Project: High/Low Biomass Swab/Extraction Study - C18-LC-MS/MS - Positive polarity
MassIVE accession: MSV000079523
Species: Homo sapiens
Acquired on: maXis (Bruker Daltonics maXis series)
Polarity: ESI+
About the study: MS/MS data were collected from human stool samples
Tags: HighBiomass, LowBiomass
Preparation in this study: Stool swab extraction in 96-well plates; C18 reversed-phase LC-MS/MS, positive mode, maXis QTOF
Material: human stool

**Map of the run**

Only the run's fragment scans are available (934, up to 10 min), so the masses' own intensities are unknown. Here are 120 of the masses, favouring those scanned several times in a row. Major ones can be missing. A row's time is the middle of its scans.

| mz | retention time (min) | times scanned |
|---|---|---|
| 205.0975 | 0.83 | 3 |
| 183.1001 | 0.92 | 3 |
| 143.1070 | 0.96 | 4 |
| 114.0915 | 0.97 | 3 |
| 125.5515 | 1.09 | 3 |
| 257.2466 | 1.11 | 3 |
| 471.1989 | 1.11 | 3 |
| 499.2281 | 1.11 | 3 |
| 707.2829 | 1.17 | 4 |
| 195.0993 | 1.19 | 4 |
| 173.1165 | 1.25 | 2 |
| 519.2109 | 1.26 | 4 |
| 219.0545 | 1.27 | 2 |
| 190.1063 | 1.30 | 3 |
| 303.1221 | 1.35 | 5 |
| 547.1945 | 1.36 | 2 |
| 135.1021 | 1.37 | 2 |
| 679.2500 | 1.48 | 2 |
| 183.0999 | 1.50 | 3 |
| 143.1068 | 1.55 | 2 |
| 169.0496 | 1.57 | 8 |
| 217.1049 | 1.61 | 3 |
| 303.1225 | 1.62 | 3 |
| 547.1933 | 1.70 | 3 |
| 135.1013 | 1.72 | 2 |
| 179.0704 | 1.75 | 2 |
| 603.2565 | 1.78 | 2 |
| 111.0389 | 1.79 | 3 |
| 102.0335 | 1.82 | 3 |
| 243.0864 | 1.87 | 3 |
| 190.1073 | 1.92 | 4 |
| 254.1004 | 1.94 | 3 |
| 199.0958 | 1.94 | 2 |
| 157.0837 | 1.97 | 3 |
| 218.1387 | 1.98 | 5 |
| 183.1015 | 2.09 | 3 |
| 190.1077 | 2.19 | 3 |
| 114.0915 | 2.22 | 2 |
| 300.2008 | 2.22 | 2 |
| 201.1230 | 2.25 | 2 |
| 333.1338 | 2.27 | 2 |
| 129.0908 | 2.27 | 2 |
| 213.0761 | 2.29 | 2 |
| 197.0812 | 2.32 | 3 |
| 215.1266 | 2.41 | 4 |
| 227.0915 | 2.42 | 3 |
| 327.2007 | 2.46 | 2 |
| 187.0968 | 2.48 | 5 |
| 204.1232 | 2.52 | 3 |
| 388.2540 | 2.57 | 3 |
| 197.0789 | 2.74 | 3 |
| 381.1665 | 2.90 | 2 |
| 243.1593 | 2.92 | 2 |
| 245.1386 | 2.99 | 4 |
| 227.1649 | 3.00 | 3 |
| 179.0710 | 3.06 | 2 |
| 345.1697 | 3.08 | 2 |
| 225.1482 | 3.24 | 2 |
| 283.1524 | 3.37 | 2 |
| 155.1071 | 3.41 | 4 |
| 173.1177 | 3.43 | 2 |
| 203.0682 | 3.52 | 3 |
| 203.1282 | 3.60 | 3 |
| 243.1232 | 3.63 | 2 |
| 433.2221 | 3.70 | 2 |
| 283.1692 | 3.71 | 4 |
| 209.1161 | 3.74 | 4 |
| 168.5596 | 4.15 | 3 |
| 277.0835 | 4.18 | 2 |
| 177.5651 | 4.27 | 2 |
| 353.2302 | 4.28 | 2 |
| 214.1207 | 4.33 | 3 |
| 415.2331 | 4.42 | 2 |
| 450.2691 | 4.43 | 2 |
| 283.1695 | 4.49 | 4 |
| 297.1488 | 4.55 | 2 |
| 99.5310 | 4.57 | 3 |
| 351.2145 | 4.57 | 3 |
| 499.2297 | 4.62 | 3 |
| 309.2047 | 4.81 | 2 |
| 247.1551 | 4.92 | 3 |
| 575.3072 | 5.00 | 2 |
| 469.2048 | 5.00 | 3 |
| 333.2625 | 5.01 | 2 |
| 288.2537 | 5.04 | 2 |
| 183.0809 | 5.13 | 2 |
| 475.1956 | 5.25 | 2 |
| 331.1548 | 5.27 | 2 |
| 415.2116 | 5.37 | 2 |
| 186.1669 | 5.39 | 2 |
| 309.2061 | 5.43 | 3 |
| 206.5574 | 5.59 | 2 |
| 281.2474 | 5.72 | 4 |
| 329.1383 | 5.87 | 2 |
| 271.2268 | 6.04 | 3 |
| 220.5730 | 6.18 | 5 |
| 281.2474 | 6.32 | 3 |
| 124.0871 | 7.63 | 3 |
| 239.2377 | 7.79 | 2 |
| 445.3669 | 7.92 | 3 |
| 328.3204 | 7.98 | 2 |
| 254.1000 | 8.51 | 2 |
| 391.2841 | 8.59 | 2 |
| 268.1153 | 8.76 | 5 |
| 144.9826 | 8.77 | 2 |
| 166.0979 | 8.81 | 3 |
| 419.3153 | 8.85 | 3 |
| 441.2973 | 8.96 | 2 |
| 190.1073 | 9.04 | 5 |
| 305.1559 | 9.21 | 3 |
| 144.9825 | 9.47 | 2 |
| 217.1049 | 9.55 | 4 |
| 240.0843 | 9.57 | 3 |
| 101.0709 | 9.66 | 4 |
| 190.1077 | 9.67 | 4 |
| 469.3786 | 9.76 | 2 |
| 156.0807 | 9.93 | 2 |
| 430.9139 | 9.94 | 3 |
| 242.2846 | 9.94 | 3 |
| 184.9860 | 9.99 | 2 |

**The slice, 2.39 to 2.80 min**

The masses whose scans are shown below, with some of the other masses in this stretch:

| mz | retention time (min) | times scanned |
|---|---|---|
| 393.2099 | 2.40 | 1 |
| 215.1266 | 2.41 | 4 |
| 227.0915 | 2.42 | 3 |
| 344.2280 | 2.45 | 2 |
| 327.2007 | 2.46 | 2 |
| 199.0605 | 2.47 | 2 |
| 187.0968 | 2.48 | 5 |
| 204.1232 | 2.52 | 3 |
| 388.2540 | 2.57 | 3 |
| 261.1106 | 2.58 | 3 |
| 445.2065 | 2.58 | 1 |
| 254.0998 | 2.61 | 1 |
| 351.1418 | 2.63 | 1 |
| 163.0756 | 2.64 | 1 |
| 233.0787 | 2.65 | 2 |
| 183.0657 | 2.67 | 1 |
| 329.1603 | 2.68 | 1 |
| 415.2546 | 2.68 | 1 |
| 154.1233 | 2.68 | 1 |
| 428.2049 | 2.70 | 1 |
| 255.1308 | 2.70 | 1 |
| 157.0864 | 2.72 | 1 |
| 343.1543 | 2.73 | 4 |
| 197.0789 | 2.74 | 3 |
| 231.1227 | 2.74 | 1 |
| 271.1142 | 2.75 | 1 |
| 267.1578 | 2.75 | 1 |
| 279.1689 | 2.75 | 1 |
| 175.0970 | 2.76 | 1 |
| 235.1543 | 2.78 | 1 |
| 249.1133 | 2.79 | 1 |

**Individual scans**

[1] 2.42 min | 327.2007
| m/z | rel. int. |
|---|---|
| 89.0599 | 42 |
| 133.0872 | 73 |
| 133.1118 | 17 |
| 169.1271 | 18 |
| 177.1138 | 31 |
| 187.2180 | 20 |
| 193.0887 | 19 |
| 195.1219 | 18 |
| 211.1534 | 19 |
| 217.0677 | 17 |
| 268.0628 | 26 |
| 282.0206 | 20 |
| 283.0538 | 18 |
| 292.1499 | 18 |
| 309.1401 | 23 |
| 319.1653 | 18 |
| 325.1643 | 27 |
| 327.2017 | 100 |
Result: Tentatively heptaethylene glycol, OCCOCCOCCOCCOCCOCCOCCO (C14H30O8, [M+H]+). Much of the strong signal is not assigned to this ion.

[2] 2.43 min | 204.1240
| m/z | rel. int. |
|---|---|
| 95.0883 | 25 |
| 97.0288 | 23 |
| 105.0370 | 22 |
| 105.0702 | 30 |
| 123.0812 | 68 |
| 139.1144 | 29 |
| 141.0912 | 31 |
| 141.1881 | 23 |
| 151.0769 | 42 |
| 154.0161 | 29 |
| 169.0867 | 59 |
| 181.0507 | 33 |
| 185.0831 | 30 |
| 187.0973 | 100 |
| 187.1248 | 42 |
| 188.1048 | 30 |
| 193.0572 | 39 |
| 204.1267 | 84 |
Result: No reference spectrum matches. Candidate ion formulas, none certain: C9H18NO4+, score 0.59. Assuming C9H18NO4+: assigned ions: 187.0973 C9H15O4+, 169.0867 C9H13O3+, 151.0769 C9H11O2+, 141.0912 C8H13O2+, 123.0812 C8H11O+, 105.0702 C8H9+, 97.0288 C5H5O2+. Neutral losses: NH3 to 187.0973, H2O + NH3 to 169.0867.

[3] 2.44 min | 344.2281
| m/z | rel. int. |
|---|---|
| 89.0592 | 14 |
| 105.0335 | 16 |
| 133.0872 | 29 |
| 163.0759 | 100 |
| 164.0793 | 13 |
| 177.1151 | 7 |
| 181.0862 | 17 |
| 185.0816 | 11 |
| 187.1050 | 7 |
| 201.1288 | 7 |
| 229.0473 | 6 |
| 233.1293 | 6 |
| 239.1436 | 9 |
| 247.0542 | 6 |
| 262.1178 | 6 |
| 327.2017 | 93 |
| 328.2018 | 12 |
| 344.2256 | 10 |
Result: Elutes with scan 1, and together they fit one molecule, C14H30O8, as [M+H]+ there and [M+NH4]+ here. [M+NH4]+ of C14H30O8, probably heptaethylene glycol, OCCOCCOCCOCCOCCOCCOCCO.
Structure candidates for C14H30O8 [M+NH4]+, most likely first: heptaethylene glycol, OCCOCCOCCOCCOCCOCCOCCO, p=87%; other, p=13%
Peak formulas, by exact mass: 344.2256: precursor; 327.2017: C14H31O8+ loss of NH3; 185.0816: C9H13O4+; 181.0862: C10H13O3+; 163.0759: C10H11O2+; 133.0872: C6H13O3+; 105.0335: C7H5O+; 89.0592: C4H9O2+

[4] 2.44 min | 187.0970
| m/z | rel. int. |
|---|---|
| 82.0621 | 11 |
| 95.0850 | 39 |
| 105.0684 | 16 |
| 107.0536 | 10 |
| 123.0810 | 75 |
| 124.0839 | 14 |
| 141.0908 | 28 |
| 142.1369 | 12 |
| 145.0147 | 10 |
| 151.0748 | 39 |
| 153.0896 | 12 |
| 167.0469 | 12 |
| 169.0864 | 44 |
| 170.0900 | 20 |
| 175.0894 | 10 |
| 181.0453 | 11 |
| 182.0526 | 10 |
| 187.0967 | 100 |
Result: Ion formula C9H15O4+; adduct and structure open.
Peak formulas, by exact mass: 187.0967: precursor; 169.0864: C9H13O3+ loss of H2O; 151.0748: C9H11O2+ loss of 2 H2O; 141.0908: C8H13O2+ loss of CH2O2; 123.0810: C8H11O+ loss of CH2O2 + H2O; 95.0850: C7H11+ loss of C2H4O4

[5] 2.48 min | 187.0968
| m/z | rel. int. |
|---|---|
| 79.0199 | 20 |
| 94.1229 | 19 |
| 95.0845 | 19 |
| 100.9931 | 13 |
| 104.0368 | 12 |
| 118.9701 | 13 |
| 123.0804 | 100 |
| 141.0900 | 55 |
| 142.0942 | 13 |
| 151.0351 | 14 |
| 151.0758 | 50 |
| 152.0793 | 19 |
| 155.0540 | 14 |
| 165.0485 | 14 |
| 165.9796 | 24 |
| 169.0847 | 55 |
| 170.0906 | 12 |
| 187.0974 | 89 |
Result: Likely formula C9H14O4 ([M+H]+, ion C9H15O4+).

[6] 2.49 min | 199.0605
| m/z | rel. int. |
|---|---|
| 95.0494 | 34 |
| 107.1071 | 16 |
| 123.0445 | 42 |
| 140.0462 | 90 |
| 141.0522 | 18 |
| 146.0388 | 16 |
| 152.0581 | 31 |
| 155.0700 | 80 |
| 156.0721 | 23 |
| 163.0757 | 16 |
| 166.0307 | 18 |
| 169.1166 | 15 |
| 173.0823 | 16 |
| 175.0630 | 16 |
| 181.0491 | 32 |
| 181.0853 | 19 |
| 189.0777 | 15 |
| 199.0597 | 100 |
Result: Ion formula C9H11O5+; adduct and structure open.

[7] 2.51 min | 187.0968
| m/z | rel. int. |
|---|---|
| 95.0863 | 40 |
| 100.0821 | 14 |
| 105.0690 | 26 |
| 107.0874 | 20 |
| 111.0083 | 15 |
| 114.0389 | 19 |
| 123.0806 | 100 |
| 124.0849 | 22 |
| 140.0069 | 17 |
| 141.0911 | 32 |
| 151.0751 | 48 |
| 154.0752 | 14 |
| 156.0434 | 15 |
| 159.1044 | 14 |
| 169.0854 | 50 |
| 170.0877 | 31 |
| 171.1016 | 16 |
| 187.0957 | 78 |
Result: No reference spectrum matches. No formula scored well. Neutral losses: H2O to 169.0854, 2 H2O to 151.0751, CH2O2 to 141.0911, CH2O2 + H2O to 123.0806. Low-mass fragments fit 95.0863 C7H11+.

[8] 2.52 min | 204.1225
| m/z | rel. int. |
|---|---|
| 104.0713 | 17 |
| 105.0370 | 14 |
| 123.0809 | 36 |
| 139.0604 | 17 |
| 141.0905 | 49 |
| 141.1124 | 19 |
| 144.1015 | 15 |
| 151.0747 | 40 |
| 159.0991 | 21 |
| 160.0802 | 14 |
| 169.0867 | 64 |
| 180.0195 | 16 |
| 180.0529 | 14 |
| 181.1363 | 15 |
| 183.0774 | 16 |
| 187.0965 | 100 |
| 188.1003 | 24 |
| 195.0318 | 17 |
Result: Appears at about the same time as scan 5, and the two masses fit one molecule, C9H14O4, as [M+H]+ there and [M+NH4]+ here. So this ion is probably C9H18NO4+.
Peak formulas, by exact mass: 187.0965: C9H15O4+ loss of NH3; 169.0867: C9H13O3+ loss of H2O + NH3; 151.0747: C9H11O2+ loss of 2 H2O + NH3; 144.1015: C7H14NO2+ loss of C2H4O2; 141.0905: C8H13O2+ loss of CH5NO2; 123.0809: C8H11O+; 104.0713: C4H10NO2+

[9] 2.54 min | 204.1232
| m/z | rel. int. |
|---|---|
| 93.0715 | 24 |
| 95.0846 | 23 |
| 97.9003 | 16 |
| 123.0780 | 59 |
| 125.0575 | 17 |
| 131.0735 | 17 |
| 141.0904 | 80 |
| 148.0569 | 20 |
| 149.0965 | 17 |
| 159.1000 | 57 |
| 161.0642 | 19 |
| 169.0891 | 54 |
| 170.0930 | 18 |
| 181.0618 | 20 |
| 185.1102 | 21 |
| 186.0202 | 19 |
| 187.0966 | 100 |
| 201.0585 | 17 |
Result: Comes out with scan 5, and the two masses fit one molecule, C9H14O4, as [M+H]+ there and [M+NH4]+ here. So this ion is probably C9H18NO4+.

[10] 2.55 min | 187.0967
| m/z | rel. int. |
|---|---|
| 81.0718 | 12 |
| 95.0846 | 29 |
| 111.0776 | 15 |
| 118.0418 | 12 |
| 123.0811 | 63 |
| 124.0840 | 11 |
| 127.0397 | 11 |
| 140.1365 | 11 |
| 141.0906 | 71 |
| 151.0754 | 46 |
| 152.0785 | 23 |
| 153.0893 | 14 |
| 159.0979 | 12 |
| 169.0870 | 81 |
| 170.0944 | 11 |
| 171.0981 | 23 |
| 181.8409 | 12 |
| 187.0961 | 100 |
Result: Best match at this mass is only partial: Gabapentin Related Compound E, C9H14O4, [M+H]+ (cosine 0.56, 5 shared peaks). Candidate ion formulas, none certain: C9H15O4+, score 0.93. Top candidate: [M+H]+ of C9H14O4. Assuming C9H15O4+: fragment formulas: 169.0870 C9H13O3+, 151.0754 C9H11O2+, 141.0906 C8H13O2+, 127.0397 C6H7O3+, 123.0811 C8H11O+, 95.0846 C7H11+. Neutral losses: H2O to 169.0870, 2 H2O to 151.0754, CH2O2 to 141.0906, CH2O2 + H2O to 123.0811.

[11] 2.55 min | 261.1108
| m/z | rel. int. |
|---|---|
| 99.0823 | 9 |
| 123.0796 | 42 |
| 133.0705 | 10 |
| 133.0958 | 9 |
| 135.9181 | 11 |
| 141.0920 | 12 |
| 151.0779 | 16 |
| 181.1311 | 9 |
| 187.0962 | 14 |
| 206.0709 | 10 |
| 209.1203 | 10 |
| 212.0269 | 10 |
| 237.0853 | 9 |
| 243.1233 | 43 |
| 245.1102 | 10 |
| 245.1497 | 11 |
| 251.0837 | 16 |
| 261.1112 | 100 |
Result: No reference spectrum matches. No formula scored well. Low-mass fragments fit 133.0958 C5H13N2O2+.

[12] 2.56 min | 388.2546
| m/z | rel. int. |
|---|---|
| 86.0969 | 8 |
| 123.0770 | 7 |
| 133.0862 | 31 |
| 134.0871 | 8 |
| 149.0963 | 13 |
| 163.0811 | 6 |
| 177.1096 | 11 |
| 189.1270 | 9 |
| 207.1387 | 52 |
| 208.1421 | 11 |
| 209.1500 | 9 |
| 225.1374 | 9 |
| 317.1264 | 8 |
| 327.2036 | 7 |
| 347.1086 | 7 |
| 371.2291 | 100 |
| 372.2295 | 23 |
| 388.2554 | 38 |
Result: [M+NH4]+ of C16H34O9, probably Octaethylene glycol, OCCOCCOCCOCCOCCOCCOCCOCCO. A better scan would help confirm this.
Structure candidates for C16H34O9 [M+NH4]+, most likely first: Octaethylene glycol, OCCOCCOCCOCCOCCOCCOCCOCCO, p=77%; other, p=23%
Peak formulas, by exact mass: 388.2554: precursor; 371.2291: C16H35O9+ loss of NH3; 327.2036: C14H31O8+ loss of C2H7NO; 207.1387: C13H19O2+; 189.1270: C13H17O+; 149.0963: C10H13O+; 133.0862: C6H13O3+

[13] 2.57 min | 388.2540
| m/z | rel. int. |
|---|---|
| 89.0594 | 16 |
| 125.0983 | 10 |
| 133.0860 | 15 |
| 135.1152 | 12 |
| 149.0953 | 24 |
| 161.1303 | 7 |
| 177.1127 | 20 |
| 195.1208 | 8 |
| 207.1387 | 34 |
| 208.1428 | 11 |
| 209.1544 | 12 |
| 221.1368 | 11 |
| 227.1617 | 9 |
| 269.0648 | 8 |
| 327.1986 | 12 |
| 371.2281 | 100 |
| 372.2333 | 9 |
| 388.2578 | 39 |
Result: Tentative composition C16H38NO9+. Another ion of the same compound would help confirm this.
Peak formulas, by exact mass: 388.2578: precursor; 371.2281: C16H35O9+ loss of NH3; 327.1986: C14H31O8+ loss of C2H7NO; 209.1544: C13H21O2+; 207.1387: C13H19O2+; 177.1127: C8H17O4+; 149.0953: C10H13O+; 133.0860: C6H13O3+; 89.0594: C4H9O2+

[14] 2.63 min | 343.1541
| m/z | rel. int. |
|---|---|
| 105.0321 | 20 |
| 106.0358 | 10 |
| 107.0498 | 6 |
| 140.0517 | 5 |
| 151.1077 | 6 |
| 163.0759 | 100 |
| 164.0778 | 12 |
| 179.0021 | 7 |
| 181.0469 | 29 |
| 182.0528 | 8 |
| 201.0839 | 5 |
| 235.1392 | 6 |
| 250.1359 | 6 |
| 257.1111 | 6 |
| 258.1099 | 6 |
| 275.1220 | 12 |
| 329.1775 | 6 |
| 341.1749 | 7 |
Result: Likely Di(propylene glycol) dibenzoate, CC(COCC(C)OC(=O)c1ccccc1)OC(=O)c1ccccc1 or a close isomer (C20H22O5, [M+H]+).
Structure candidates for C20H22O5 [M+H]+, most likely first: Di(propylene glycol) dibenzoate, CC(COCC(C)OC(=O)c1ccccc1)OC(=O)c1ccccc1, p=43%; 2-(2-benzoyloxypropoxy)propyl benzoate, CC(COC(=O)c1ccccc1)OCC(C)OC(=O)c1ccccc1, p=5%; 3-(3-benzoyloxypropoxy)propyl benzoate, O=C(OCCCOCCCOC(=O)c1ccccc1)c1ccccc1, p=5%; other, p=47%
Peak formulas, by exact mass: 163.0759: C10H11O2+; 107.0498: C7H7O+; 105.0321: C7H5O+

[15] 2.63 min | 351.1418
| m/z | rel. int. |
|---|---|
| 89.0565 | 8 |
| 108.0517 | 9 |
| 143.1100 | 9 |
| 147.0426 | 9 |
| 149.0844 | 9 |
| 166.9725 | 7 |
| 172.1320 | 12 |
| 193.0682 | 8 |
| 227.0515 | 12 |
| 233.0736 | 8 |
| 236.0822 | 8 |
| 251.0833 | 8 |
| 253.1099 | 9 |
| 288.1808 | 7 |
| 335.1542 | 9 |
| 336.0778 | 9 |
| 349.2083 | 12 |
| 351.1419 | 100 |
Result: Ion formula C16H24NaO7+; adduct and structure open. Another ion of the same compound would help confirm this.

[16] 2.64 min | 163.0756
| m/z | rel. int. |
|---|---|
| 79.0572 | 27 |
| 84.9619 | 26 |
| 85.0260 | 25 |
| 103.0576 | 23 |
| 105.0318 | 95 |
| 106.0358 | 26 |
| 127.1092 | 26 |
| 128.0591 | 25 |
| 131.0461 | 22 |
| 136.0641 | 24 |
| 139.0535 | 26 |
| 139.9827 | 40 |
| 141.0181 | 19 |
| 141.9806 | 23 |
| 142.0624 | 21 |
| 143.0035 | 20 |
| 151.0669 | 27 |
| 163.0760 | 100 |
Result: Tentative composition C10H11O2+. A better scan would help confirm this. Much of the strong signal is not assigned to this ion.

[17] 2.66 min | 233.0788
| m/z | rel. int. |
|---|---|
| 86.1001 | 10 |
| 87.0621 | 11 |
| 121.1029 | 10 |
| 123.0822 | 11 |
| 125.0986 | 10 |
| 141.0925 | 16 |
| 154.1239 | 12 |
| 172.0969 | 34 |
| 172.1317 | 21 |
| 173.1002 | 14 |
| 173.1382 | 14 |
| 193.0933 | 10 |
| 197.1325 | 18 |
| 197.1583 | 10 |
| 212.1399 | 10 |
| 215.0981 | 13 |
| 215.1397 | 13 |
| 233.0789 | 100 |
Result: Tentative composition C11H14NaO4+. Another ion of the same compound would help confirm this. Much of the strong signal is not assigned to this ion.

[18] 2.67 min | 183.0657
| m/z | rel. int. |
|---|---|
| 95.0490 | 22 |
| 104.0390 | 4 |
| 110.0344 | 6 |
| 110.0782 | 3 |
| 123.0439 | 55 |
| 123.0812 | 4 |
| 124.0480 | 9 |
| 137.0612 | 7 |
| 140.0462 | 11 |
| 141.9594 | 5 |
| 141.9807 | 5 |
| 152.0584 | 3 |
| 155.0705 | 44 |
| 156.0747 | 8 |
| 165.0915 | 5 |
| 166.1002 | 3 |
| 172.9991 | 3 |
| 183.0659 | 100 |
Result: Likely formula C9H10O4 ([M+H]+, ion C9H11O4+). A better scan would help confirm this.
Structure candidates for C9H10O4 [M+H]+, most likely first: Syringaldehyde, COc1cc(C=O)cc(OC)c1O, p=21%; 2-hydroxy-4,6-dimethoxybenzaldehyde, COc1cc(O)c(C=O)c(OC)c1, p=7%; other, p=72%
Peak formulas, by exact mass: 183.0659: precursor; 155.0705: C8H11O3+ loss of CO; 137.0612: C8H9O2+ loss of CH2O2; 123.0439: C7H7O2+ loss of C2H4O2; 95.0490: C6H7O+ loss of C3H4O3

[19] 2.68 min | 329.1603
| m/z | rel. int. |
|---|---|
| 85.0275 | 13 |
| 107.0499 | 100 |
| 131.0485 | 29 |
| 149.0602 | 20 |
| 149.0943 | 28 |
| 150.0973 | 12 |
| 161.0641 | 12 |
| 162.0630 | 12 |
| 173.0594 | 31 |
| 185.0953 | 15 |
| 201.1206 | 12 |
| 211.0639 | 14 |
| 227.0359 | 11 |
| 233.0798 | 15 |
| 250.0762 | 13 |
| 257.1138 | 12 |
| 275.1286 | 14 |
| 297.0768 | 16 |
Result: Tentative composition C16H25O7+.
Structure candidates for C16H24O7 [M+H]+, most likely first: Rhododendrin, CC(CCc1ccc(O)cc1)OC1OC(CO)C(O)C(O)C1O, p=31%; CC(O)CCc1ccc(OC2OC(CO)C(O)C(O)C2O)cc1, p=5%; other, p=64%
Peak formulas, by exact mass: 275.1286: C16H19O4+ loss of 3 H2O; 233.0798: C13H13O4+; 185.0953: C13H13O+; 173.0594: C11H9O2+; 149.0602: C9H9O2+; 131.0485: C9H7O+; 107.0499: C7H7O+; 85.0275: C4H5O2+

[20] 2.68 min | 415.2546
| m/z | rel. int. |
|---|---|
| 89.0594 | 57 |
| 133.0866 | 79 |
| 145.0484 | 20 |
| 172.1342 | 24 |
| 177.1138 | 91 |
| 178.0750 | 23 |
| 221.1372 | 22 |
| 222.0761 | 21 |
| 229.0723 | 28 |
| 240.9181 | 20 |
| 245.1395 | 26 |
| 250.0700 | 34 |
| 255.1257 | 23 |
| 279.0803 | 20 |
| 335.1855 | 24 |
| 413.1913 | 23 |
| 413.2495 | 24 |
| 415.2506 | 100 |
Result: Tentative composition C18H39O10+. A better scan would help confirm this. Much of the strong signal is not assigned to this ion.

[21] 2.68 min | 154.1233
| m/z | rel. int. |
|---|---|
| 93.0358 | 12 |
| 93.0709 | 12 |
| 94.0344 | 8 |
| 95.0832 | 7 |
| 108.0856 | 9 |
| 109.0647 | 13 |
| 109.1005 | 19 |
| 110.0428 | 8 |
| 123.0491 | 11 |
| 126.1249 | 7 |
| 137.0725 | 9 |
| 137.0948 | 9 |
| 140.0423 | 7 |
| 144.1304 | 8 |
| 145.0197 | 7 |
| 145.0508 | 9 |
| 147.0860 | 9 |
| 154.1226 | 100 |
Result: Ion formula C9H16NO+; adduct and structure open.

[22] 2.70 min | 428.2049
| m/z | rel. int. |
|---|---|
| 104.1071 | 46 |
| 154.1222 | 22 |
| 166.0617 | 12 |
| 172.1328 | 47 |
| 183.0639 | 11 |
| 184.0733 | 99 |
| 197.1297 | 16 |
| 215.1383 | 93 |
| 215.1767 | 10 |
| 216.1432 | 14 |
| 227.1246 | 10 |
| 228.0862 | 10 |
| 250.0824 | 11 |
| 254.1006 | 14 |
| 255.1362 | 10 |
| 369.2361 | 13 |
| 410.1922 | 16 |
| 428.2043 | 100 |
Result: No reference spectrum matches. Candidate ion formulas, none certain: C19H30N3O8+, score 0.26. Neutral losses: H2O to 410.1922. Low-mass fragments fit 104.1071 C5H14NO+. Commonly read as 104.1071 (choline), though other structures fit.

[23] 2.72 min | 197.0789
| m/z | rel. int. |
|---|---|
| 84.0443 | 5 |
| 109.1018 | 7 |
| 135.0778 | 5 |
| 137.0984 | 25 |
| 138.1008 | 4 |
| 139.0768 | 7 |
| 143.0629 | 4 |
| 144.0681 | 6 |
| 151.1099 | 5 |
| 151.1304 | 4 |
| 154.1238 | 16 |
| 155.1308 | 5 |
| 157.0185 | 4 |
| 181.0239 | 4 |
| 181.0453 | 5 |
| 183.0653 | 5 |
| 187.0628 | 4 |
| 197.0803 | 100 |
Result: Ion formula C8H14NaO4+; adduct and structure open. Another ion of the same compound would help confirm this.

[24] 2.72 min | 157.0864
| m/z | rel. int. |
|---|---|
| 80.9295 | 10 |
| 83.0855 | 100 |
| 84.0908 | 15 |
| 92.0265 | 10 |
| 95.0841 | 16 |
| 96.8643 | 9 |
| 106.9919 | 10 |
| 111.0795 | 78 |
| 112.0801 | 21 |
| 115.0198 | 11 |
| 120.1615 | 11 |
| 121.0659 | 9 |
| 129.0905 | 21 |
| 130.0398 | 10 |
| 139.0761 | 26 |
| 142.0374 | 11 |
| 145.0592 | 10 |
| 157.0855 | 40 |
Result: Ion formula C8H13O3+; adduct and structure open.
Structure candidates, most likely first: Suberic acid, O=C(O)CCCCCCC(=O)O as [M+H-H2O]+, p=14%; 3,3,5-trimethyloxane-2,6-dione, CC1CC(C)(C)C(=O)OC1=O as [M+H]+, p=7%; 3,3,5,5-tetramethyloxolane-2,4-dione, CC1(C)OC(=O)C(C)(C)C1=O as [M+H]+, p=4%; other, p=75%
Peak formulas, by exact mass: 157.0855: precursor; 139.0761: C8H11O2+ loss of H2O; 129.0905: C7H13O2+ loss of CO; 121.0659: C8H9O+ loss of 2 H2O; 111.0795: C7H11O+ loss of CH2O2; 95.0841: C7H11+ loss of CH2O3; 83.0855: C6H11+ loss of C2H2O3

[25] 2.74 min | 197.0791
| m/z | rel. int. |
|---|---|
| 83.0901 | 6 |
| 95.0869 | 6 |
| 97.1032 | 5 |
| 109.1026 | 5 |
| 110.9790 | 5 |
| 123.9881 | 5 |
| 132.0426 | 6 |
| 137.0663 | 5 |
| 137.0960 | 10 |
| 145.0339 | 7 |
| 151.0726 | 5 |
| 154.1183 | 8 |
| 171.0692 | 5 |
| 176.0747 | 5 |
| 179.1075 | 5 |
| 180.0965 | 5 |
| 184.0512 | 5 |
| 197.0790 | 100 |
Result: Tentative composition C8H14NaO4+. The call may need more than this one scan.

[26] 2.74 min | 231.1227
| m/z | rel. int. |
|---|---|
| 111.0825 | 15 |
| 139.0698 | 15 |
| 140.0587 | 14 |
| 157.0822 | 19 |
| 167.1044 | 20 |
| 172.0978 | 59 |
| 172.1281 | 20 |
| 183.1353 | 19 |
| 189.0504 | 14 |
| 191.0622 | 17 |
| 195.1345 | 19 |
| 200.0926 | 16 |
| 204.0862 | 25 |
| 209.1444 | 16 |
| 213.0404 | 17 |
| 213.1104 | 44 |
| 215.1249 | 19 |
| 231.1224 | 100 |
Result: Tentative composition C11H19O5+. A better scan would help confirm this. Much of the strong signal is not assigned to this ion.

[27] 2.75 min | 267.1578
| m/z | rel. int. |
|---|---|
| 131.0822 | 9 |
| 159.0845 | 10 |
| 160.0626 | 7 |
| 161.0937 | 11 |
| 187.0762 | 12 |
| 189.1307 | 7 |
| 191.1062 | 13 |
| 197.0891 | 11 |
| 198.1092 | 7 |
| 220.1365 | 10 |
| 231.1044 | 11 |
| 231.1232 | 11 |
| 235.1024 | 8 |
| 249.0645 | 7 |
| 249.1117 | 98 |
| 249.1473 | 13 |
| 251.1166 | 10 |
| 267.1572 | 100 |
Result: Tentative composition C13H24NaO4+. Another ion of the same compound would help confirm this.

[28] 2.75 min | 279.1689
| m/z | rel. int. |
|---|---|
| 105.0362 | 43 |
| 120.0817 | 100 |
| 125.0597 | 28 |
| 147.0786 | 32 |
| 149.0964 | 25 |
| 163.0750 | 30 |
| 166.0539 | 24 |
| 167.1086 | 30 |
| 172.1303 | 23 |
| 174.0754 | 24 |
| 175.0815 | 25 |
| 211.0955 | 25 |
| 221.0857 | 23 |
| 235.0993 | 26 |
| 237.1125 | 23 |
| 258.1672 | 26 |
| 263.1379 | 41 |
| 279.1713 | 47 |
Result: Ion formula C15H23N2O3+; adduct and structure open. A better scan would help confirm this. Much of the strong signal is not assigned to this ion.

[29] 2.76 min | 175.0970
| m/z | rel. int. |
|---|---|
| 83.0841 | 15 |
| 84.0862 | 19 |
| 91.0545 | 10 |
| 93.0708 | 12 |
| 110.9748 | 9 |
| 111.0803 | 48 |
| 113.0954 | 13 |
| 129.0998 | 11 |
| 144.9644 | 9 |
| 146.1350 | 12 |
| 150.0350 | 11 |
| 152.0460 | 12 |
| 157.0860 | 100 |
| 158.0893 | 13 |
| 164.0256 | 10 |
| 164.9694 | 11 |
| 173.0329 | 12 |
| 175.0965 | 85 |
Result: Likely formula C8H14O4 ([M+H]+, ion C8H15O4+).
Peak formulas, by exact mass: 175.0965: precursor; 157.0860: C8H13O3+ loss of H2O; 113.0954: C7H13O+ loss of CH2O3; 111.0803: C7H11O+ loss of CH2O2 + H2O; 93.0708: C7H9+; 91.0545: C7H7+; 83.0841: C6H11+ loss of C2H4O4

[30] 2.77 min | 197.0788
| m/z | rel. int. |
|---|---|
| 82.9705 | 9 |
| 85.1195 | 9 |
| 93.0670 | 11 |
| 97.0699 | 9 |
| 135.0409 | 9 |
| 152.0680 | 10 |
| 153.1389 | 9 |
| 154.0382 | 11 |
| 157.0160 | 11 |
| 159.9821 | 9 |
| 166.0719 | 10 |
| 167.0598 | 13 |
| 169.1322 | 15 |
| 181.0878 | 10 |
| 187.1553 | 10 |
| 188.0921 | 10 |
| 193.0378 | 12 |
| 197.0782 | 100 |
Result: Elutes with scan 29, and together they fit one molecule, C8H14O4, as [M+H]+ there and [M+Na]+ here. So this ion is probably C8H14NaO4+.

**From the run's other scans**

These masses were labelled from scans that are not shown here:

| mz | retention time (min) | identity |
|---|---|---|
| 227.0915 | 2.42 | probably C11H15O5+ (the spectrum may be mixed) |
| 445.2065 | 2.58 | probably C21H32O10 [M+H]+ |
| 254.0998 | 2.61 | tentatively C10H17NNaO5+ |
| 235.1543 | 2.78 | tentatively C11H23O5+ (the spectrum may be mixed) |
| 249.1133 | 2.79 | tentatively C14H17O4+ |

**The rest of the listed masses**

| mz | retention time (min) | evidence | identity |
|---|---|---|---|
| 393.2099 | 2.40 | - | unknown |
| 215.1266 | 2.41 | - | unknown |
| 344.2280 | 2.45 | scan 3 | likely heptaethylene glycol, C14H30O8 [M+NH4]+, usually a lab contaminant |
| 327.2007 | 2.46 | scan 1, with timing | probably [M+H]+ of the molecule that gives 344.2280 (likely heptaethylene glycol), usually a lab contaminant |
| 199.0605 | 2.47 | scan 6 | probably C9H11O5+ |
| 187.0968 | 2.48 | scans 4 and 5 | probably C9H14O4 [M+H]+ |
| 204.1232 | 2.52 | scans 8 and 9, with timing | probably [M+NH4]+ of the molecule that gives 187.0968 (C9H14O4) |
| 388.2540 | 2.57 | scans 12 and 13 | likely Octaethylene glycol, C16H34O9 [M+NH4]+, usually a lab contaminant |
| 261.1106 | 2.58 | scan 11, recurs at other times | unknown (perhaps background, or a peak's tail) |
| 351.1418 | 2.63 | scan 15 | probably C16H24NaO7+ |
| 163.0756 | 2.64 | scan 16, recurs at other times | tentatively C10H11O2+ (the spectrum may be mixed) (perhaps background, or a peak's tail) |
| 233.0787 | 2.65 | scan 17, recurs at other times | tentatively C11H14NaO4+ (the spectrum may be mixed) (perhaps background, or a peak's tail) |
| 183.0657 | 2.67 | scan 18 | probably C9H10O4 [M+H]+ |
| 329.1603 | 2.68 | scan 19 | tentatively C16H25O7+ |
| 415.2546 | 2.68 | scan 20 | tentatively C18H39O10+ (the spectrum may be mixed) |
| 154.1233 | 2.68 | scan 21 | probably C9H16NO+ |
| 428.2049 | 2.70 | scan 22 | unknown |
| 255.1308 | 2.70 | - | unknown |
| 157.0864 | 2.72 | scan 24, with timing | probably [M+H-H2O]+ of the molecule that gives 175.0970 (C8H14O4) |
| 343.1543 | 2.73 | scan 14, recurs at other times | likely Di(propylene glycol) dibenzoate or an isomer, C20H22O5 [M+H]+, usually a lab contaminant (perhaps background, or a peak's tail) |
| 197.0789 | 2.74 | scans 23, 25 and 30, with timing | probably [M+Na]+ of the molecule that gives 175.0970 (C8H14O4) |
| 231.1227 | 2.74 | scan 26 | tentatively C11H19O5+ (the spectrum may be mixed) |
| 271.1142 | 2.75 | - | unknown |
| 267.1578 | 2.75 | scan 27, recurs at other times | tentatively C13H24NaO4+ (perhaps background, or a peak's tail) |
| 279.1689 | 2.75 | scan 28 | probably C15H23N2O3+ (the spectrum may be mixed) |
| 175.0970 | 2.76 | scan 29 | probably C8H14O4 [M+H]+ |

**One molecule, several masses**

- At 2.45 min, 2 masses probably come from one molecule, likely heptaethylene glycol (C14H30O8), usually a lab contaminant: 344.2280 [M+NH4]+ and 327.2007 [M+H]+.
- At 2.48 min, 2 masses probably come from one molecule, C9H14O4: 187.0968 [M+H]+ and 204.1232 [M+NH4]+.
- At 2.76 min, 3 masses probably come from one molecule, C8H14O4: 175.0970 [M+H]+, 197.0789 [M+Na]+ and 157.0864 [M+H-H2O]+.